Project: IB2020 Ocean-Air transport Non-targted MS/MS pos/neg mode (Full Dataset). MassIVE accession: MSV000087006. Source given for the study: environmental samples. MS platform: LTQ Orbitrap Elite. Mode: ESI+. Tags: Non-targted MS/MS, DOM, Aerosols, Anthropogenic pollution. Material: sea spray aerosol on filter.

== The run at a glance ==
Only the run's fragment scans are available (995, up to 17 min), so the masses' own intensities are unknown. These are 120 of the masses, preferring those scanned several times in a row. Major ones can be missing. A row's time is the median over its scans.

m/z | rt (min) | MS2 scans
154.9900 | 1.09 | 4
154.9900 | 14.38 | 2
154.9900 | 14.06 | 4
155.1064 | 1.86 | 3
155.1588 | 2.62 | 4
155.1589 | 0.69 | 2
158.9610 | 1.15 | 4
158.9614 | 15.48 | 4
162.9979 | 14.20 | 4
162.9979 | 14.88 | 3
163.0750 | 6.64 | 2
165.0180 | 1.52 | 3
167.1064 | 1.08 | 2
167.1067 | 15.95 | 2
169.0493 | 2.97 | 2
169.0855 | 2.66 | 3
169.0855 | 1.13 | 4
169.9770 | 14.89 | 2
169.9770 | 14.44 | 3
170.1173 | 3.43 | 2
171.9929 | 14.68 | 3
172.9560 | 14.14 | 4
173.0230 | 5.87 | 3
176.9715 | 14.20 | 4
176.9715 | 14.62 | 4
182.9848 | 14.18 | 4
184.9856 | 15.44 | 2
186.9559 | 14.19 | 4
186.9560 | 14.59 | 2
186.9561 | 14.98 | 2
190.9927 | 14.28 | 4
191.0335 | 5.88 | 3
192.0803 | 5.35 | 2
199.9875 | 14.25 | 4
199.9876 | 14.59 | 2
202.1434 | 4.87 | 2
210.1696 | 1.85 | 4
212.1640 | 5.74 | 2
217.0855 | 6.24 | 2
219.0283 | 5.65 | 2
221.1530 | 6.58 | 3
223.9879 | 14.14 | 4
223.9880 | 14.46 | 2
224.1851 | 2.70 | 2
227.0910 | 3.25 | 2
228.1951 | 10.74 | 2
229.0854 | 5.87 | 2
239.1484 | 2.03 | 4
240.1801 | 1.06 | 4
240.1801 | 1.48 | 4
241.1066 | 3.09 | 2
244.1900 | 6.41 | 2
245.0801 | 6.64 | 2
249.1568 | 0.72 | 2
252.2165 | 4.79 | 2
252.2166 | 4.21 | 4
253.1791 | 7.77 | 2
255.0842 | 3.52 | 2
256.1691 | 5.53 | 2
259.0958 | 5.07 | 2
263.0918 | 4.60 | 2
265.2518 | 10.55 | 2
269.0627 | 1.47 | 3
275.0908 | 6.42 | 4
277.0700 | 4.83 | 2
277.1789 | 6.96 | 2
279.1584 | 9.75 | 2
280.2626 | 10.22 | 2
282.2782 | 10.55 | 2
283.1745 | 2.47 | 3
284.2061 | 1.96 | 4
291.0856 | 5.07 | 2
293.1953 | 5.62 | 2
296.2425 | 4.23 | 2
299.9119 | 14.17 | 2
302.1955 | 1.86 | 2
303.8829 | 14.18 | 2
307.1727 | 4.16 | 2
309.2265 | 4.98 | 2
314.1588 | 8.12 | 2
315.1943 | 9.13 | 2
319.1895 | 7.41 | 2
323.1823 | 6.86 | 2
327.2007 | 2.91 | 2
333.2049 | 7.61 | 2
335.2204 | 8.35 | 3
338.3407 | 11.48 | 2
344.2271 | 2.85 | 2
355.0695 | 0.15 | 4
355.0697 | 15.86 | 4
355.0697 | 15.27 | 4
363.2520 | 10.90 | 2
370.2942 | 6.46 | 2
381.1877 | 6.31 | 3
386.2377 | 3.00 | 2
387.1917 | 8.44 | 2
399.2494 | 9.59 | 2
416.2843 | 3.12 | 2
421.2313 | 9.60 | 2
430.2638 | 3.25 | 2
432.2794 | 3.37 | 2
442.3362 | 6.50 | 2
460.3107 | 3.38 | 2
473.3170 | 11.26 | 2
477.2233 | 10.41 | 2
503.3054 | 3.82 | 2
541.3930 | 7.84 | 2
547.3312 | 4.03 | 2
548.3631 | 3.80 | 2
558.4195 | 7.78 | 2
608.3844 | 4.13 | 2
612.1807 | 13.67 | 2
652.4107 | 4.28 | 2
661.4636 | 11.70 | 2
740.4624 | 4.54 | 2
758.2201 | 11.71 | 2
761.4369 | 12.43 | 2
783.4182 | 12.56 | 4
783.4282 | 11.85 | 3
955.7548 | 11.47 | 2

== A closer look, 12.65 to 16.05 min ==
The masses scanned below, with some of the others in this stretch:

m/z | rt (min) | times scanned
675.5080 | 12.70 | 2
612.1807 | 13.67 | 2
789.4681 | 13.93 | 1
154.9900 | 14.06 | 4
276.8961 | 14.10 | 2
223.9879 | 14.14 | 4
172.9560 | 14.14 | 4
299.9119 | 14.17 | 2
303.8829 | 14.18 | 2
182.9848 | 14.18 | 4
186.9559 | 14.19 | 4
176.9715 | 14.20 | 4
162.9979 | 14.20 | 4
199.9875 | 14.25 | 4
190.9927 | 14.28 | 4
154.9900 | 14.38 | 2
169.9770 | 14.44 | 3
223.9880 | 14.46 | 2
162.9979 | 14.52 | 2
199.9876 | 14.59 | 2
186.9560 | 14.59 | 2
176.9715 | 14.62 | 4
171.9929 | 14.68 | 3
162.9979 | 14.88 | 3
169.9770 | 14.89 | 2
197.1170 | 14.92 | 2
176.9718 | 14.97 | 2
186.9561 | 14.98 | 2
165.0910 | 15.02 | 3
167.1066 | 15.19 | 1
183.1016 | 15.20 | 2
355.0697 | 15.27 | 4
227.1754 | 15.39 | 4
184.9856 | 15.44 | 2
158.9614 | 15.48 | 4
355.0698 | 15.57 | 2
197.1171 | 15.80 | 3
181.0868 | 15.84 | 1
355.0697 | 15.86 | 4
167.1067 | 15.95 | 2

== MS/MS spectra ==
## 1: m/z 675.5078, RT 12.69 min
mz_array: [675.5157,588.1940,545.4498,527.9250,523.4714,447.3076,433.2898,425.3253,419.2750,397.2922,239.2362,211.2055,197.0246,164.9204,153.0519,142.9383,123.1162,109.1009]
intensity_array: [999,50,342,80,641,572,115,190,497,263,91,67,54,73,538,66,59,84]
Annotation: Fragments with one fitting formula: 123.1162 C9H15+, 109.1009 C8H13+. No confident formula. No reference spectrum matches.

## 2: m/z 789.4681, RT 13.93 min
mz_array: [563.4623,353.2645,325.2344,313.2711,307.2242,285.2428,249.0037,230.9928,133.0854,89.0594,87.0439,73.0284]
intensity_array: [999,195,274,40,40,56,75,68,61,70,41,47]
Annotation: Fragments with one fitting formula: 133.0854 C6H13O3+, 89.0594 C4H9O2+. No confident formula. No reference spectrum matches.

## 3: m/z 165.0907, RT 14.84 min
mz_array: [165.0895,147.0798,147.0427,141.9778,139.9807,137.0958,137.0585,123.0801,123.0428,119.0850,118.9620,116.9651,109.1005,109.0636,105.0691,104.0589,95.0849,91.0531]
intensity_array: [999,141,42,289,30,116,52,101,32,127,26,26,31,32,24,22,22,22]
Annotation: Ion C10H13O2+, likely [M+H]+ of C10H12O2; structure open. (p = 0.83).
Candidates for C10H12O2 [M+H]+, with the chance of each:
- Duroquinone, CC1=C(C)C(=O)C(C)=C(C)C1=O (35%)
- 7a-methyl-2,3,6,7-tetrahydroindene-1,5-dione, CC12CCC(=O)C=C1CCC2=O (4%)
- something else (61%)
Peaks:
- 91.0531: C7H7+ (loss of C3H6O2)
- 95.0849: C7H11+ (loss of C3H2O2)
- 105.0691: C8H9+ (loss of C2H4O2)
- 109.0636: C7H9O+ (loss of C3H4O)
- 109.1005: C8H13+ (loss of C2O2)
- 119.0850: C9H11+ (loss of CH2O2)
- 123.0428: C7H7O2+ (loss of C3H6)
- 123.0801: C8H11O+ (loss of C2H2O)
- 137.0585: C8H9O2+ (loss of C2H4)
- 137.0958: C9H13O+ (loss of CO)
- 147.0798: C10H11O+ (loss of H2O)
- 165.0895: C10H13O2+ (precursor)

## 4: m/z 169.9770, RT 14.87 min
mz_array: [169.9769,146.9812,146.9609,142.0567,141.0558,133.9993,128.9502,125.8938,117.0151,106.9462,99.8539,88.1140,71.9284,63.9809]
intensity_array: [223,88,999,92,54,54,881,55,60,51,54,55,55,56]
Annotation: Likely inorganic or metal-containing ion. (p = 0.80)

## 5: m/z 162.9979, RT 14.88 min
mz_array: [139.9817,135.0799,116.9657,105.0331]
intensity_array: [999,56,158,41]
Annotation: Likely inorganic or metal-containing ion. (p = 0.80)

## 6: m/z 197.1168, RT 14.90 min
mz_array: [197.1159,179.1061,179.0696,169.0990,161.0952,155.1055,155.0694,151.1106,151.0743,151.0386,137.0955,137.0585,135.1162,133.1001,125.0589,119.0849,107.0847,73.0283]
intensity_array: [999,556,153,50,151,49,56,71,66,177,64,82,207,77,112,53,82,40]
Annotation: [M+H]+ of C11H16O3; probably Loliolide, CC1(C)CC(O)CC2(C)OC(=O)C=C12 or a near isomer. (p = 0.81). Likely class: Benzofurans.
Candidates for C11H16O3 [M+H]+, with the chance of each:
- Loliolide, CC1(C)CC(O)CC2(C)OC(=O)C=C12 (42%)
- something else (58%)
Peaks:
- 73.0283: C3H5O2+ (loss of C8H12O)
- 107.0847: C8H11+ (loss of C3H6O3)
- 119.0849: C9H11+ (loss of C2H6O3)
- 125.0589: C7H9O2+ (loss of C4H8O)
- 133.1001: C10H13+ (loss of CH2O2 + H2O)
- 135.1162: C10H15+ (loss of CH2O3)
- 137.0585: C8H9O2+ (loss of C3H8O)
- 137.0955: C9H13O+ (loss of C2H4O2)
- 151.0743: C9H11O2+ (loss of C2H6O)
- 151.1106: C10H15O+ (loss of CH2O2)
- 155.0694: C8H11O3+ (loss of C3H6)
- 155.1055: C9H15O2+ (loss of C2H2O)
- 161.0952: C11H13O+ (loss of 2 H2O)
- 179.1061: C11H15O2+ (loss of H2O)
- 197.1159: C11H17O3+ (precursor)

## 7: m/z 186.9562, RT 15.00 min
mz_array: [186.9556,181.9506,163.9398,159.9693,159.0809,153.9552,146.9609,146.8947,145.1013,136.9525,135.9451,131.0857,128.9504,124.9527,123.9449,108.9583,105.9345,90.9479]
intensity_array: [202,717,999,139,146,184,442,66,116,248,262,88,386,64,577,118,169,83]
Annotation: Likely inorganic or metal-containing ion. (p = 0.80)

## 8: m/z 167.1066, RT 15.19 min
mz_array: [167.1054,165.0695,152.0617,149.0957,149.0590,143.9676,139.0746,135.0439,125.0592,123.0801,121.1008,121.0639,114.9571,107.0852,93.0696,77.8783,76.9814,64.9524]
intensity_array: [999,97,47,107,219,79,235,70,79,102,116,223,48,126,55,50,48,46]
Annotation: The ion is C10H15O2+. A better scan would help confirm this. (p = 0.96).
Candidates for C10H14O2 [M+H]+, with the chance of each:
- C=C(C)C1CC(=O)C2(C)OC2C1 (17%)
- 4-[(E)-hex-1-enyl]-2H-furan-5-one, CCCCC=CC1=CCOC1=O (5%)
- 6-Oxocamphor, CC12C(=O)CC(CC1=O)C2(C)C (5%)
- something else (73%)
Peaks:
- 93.0696: C7H9+ (loss of C3H6O2)
- 107.0852: C8H11+ (loss of C2H4O2)
- 121.0639: C8H9O+ (loss of C2H6O)
- 121.1008: C9H13+ (loss of CH2O2)
- 123.0801: C8H11O+ (loss of C2H4O)
- 125.0592: C7H9O2+ (loss of C3H6)
- 139.0746: C8H11O2+ (loss of C2H4)
- 149.0957: C10H13O+ (loss of H2O)
- 167.1054: C10H15O2+ (precursor)

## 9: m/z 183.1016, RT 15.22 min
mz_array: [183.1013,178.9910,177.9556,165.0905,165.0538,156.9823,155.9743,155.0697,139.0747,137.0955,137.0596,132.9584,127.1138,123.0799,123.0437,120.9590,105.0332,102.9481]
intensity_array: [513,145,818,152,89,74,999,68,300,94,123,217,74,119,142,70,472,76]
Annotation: The ion is C10H15O3+. A better scan would help confirm this.

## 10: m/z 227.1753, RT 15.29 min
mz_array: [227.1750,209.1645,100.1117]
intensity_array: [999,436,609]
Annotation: [M+H]+ of C12H22N2O2; best candidate, uncertain: 1,8-diazacyclotetradecane-2,7-dione, O=C1CCCCC(=O)NCCCCCCN1. (p = 0.65).
Candidates for C12H22N2O2 [M+H]+, with the chance of each:
- 1,8-diazacyclotetradecane-2,7-dione, O=C1CCCCC(=O)NCCCCCCN1 (65%)
- something else (35%)
Peaks:
- 100.1117: C6H14N+ (loss of C6H9NO2)
- 209.1645: C12H21N2O+ (loss of H2O)
- 227.1750: C12H23N2O2+ (precursor)

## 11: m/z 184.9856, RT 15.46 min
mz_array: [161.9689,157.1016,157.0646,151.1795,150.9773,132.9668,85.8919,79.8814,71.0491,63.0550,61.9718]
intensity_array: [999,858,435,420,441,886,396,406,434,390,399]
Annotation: Likely inorganic or metal-containing ion. A better scan would help confirm this. (p = 0.76)

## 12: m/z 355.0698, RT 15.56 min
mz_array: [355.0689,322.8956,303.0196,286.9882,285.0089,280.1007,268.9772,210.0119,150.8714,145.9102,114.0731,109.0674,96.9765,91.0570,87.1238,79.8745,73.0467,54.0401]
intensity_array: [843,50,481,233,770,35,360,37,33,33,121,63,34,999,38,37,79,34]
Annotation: Likely siloxane background ion. A better scan would help confirm this. (p = 0.93)

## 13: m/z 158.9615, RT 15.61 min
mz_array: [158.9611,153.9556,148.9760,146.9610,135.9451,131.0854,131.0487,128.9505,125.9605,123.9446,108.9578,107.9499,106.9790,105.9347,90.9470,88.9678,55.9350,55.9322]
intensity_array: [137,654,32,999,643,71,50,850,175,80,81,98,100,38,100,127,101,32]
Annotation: Likely salt cluster ion. (p = 0.80)

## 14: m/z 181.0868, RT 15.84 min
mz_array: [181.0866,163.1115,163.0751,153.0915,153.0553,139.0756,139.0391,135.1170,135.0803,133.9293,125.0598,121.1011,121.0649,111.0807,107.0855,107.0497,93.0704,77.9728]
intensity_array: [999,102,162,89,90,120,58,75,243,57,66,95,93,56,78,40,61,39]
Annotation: Mass differences fit H2O to 163.0751, C2H2O to 139.0756, CH2O2 to 135.0803, C2H4O2 to 121.0649. Fragments with one fitting formula: 135.0803 C9H11O+, 121.1011 C9H13+, 121.0649 C8H9O+, 107.0855 C8H11+. No confident formula. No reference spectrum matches.

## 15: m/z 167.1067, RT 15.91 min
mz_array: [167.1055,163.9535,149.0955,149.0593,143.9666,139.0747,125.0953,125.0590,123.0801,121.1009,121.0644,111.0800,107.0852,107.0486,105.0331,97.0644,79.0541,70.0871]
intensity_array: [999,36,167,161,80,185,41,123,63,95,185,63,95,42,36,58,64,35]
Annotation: Ion C10H15O2+, likely [M+H]+ of C10H14O2; structure open. (p = 0.78).
Peaks:
- 79.0541: C6H7+ (loss of C4H8O2)
- 97.0644: C6H9O+ (loss of C4H6O)
- 105.0331: C7H5O+
- 107.0486: C7H7O+ (loss of C3H8O)
- 107.0852: C8H11+ (loss of C2H4O2)
- 111.0800: C7H11O+ (loss of C3H4O)
- 121.0644: C8H9O+ (loss of C2H6O)
- 121.1009: C9H13+ (loss of CH2O2)
- 123.0801: C8H11O+ (loss of C2H4O)
- 125.0590: C7H9O2+ (loss of C3H6)
- 125.0953: C8H13O+ (loss of C2H2O)
- 139.0747: C8H11O2+ (loss of C2H4)
- 149.0955: C10H13O+ (loss of H2O)
- 167.1055: C10H15O2+ (precursor)

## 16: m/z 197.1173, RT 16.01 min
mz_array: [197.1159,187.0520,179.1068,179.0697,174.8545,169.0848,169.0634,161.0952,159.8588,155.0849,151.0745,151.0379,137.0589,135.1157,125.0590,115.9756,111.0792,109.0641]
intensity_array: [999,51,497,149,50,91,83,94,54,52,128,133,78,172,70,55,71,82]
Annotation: Ion C11H17O3+, likely [M+H]+ of C11H16O3; structure open. (p = 0.88).
Candidates for C11H16O3 [M+H]+, with the chance of each:
- Loliolide, CC1(C)CC(O)CC2(C)OC(=O)C=C12 (42%)
- something else (58%)
Peaks:
- 109.0641: C7H9O+ (loss of C4H8O2)
- 111.0792: C7H11O+ (loss of C4H6O2)
- 125.0590: C7H9O2+ (loss of C4H8O)
- 135.1157: C10H15+ (loss of CH2O3)
- 137.0589: C8H9O2+ (loss of C3H8O)
- 151.0745: C9H11O2+ (loss of C2H6O)
- 161.0952: C11H13O+ (loss of 2 H2O)
- 169.0848: C9H13O3+ (loss of C2H4)
- 179.1068: C11H15O2+ (loss of H2O)
- 197.1159: C11H17O3+ (precursor)

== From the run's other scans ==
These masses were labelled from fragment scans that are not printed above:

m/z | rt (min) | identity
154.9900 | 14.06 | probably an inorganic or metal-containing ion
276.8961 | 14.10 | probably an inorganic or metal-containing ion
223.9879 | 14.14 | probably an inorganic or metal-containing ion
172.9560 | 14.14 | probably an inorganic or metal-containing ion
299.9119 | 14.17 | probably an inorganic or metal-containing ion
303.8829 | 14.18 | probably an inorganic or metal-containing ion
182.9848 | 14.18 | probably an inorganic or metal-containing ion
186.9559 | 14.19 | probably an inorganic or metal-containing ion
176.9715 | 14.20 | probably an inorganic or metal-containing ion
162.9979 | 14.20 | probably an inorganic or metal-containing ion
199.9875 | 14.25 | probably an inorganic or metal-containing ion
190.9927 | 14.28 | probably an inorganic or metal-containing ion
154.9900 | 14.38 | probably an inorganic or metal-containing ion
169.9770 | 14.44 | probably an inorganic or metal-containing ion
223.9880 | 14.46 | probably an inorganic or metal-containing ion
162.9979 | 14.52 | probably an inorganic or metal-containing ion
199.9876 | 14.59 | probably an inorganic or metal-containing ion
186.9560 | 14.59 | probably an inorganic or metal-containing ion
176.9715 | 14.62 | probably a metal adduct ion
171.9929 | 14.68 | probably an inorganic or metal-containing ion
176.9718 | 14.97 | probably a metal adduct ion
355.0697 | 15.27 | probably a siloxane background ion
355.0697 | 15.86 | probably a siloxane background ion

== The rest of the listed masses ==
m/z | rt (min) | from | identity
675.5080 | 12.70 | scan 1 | not assigned
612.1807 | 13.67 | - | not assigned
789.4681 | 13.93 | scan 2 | not assigned
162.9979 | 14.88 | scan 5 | probably an inorganic or metal-containing ion
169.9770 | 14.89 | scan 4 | probably an inorganic or metal-containing ion
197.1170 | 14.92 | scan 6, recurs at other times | likely Loliolide or an isomer, C11H16O3 [M+H]+ (perhaps background, or a peak's tail)
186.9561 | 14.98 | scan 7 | probably an inorganic or metal-containing ion
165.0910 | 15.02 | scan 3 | probably C10H12O2 [M+H]+
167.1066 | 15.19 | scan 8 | probably C10H15O2+
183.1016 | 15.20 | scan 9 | probably C10H15O3+
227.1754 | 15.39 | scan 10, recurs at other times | tentatively 1,8-diazacyclotetradecane-2,7-dione, C12H22N2O2 [M+H]+, usually a lab contaminant (perhaps background, or a peak's tail)
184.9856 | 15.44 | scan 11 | probably an inorganic or metal-containing ion
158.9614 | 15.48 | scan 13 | probably a salt cluster ion
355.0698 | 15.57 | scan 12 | probably a siloxane background ion
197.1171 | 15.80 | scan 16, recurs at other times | probably C11H16O3 [M+H]+ (perhaps background, or a peak's tail)
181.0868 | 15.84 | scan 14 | not assigned
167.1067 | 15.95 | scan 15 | probably C10H14O2 [M+H]+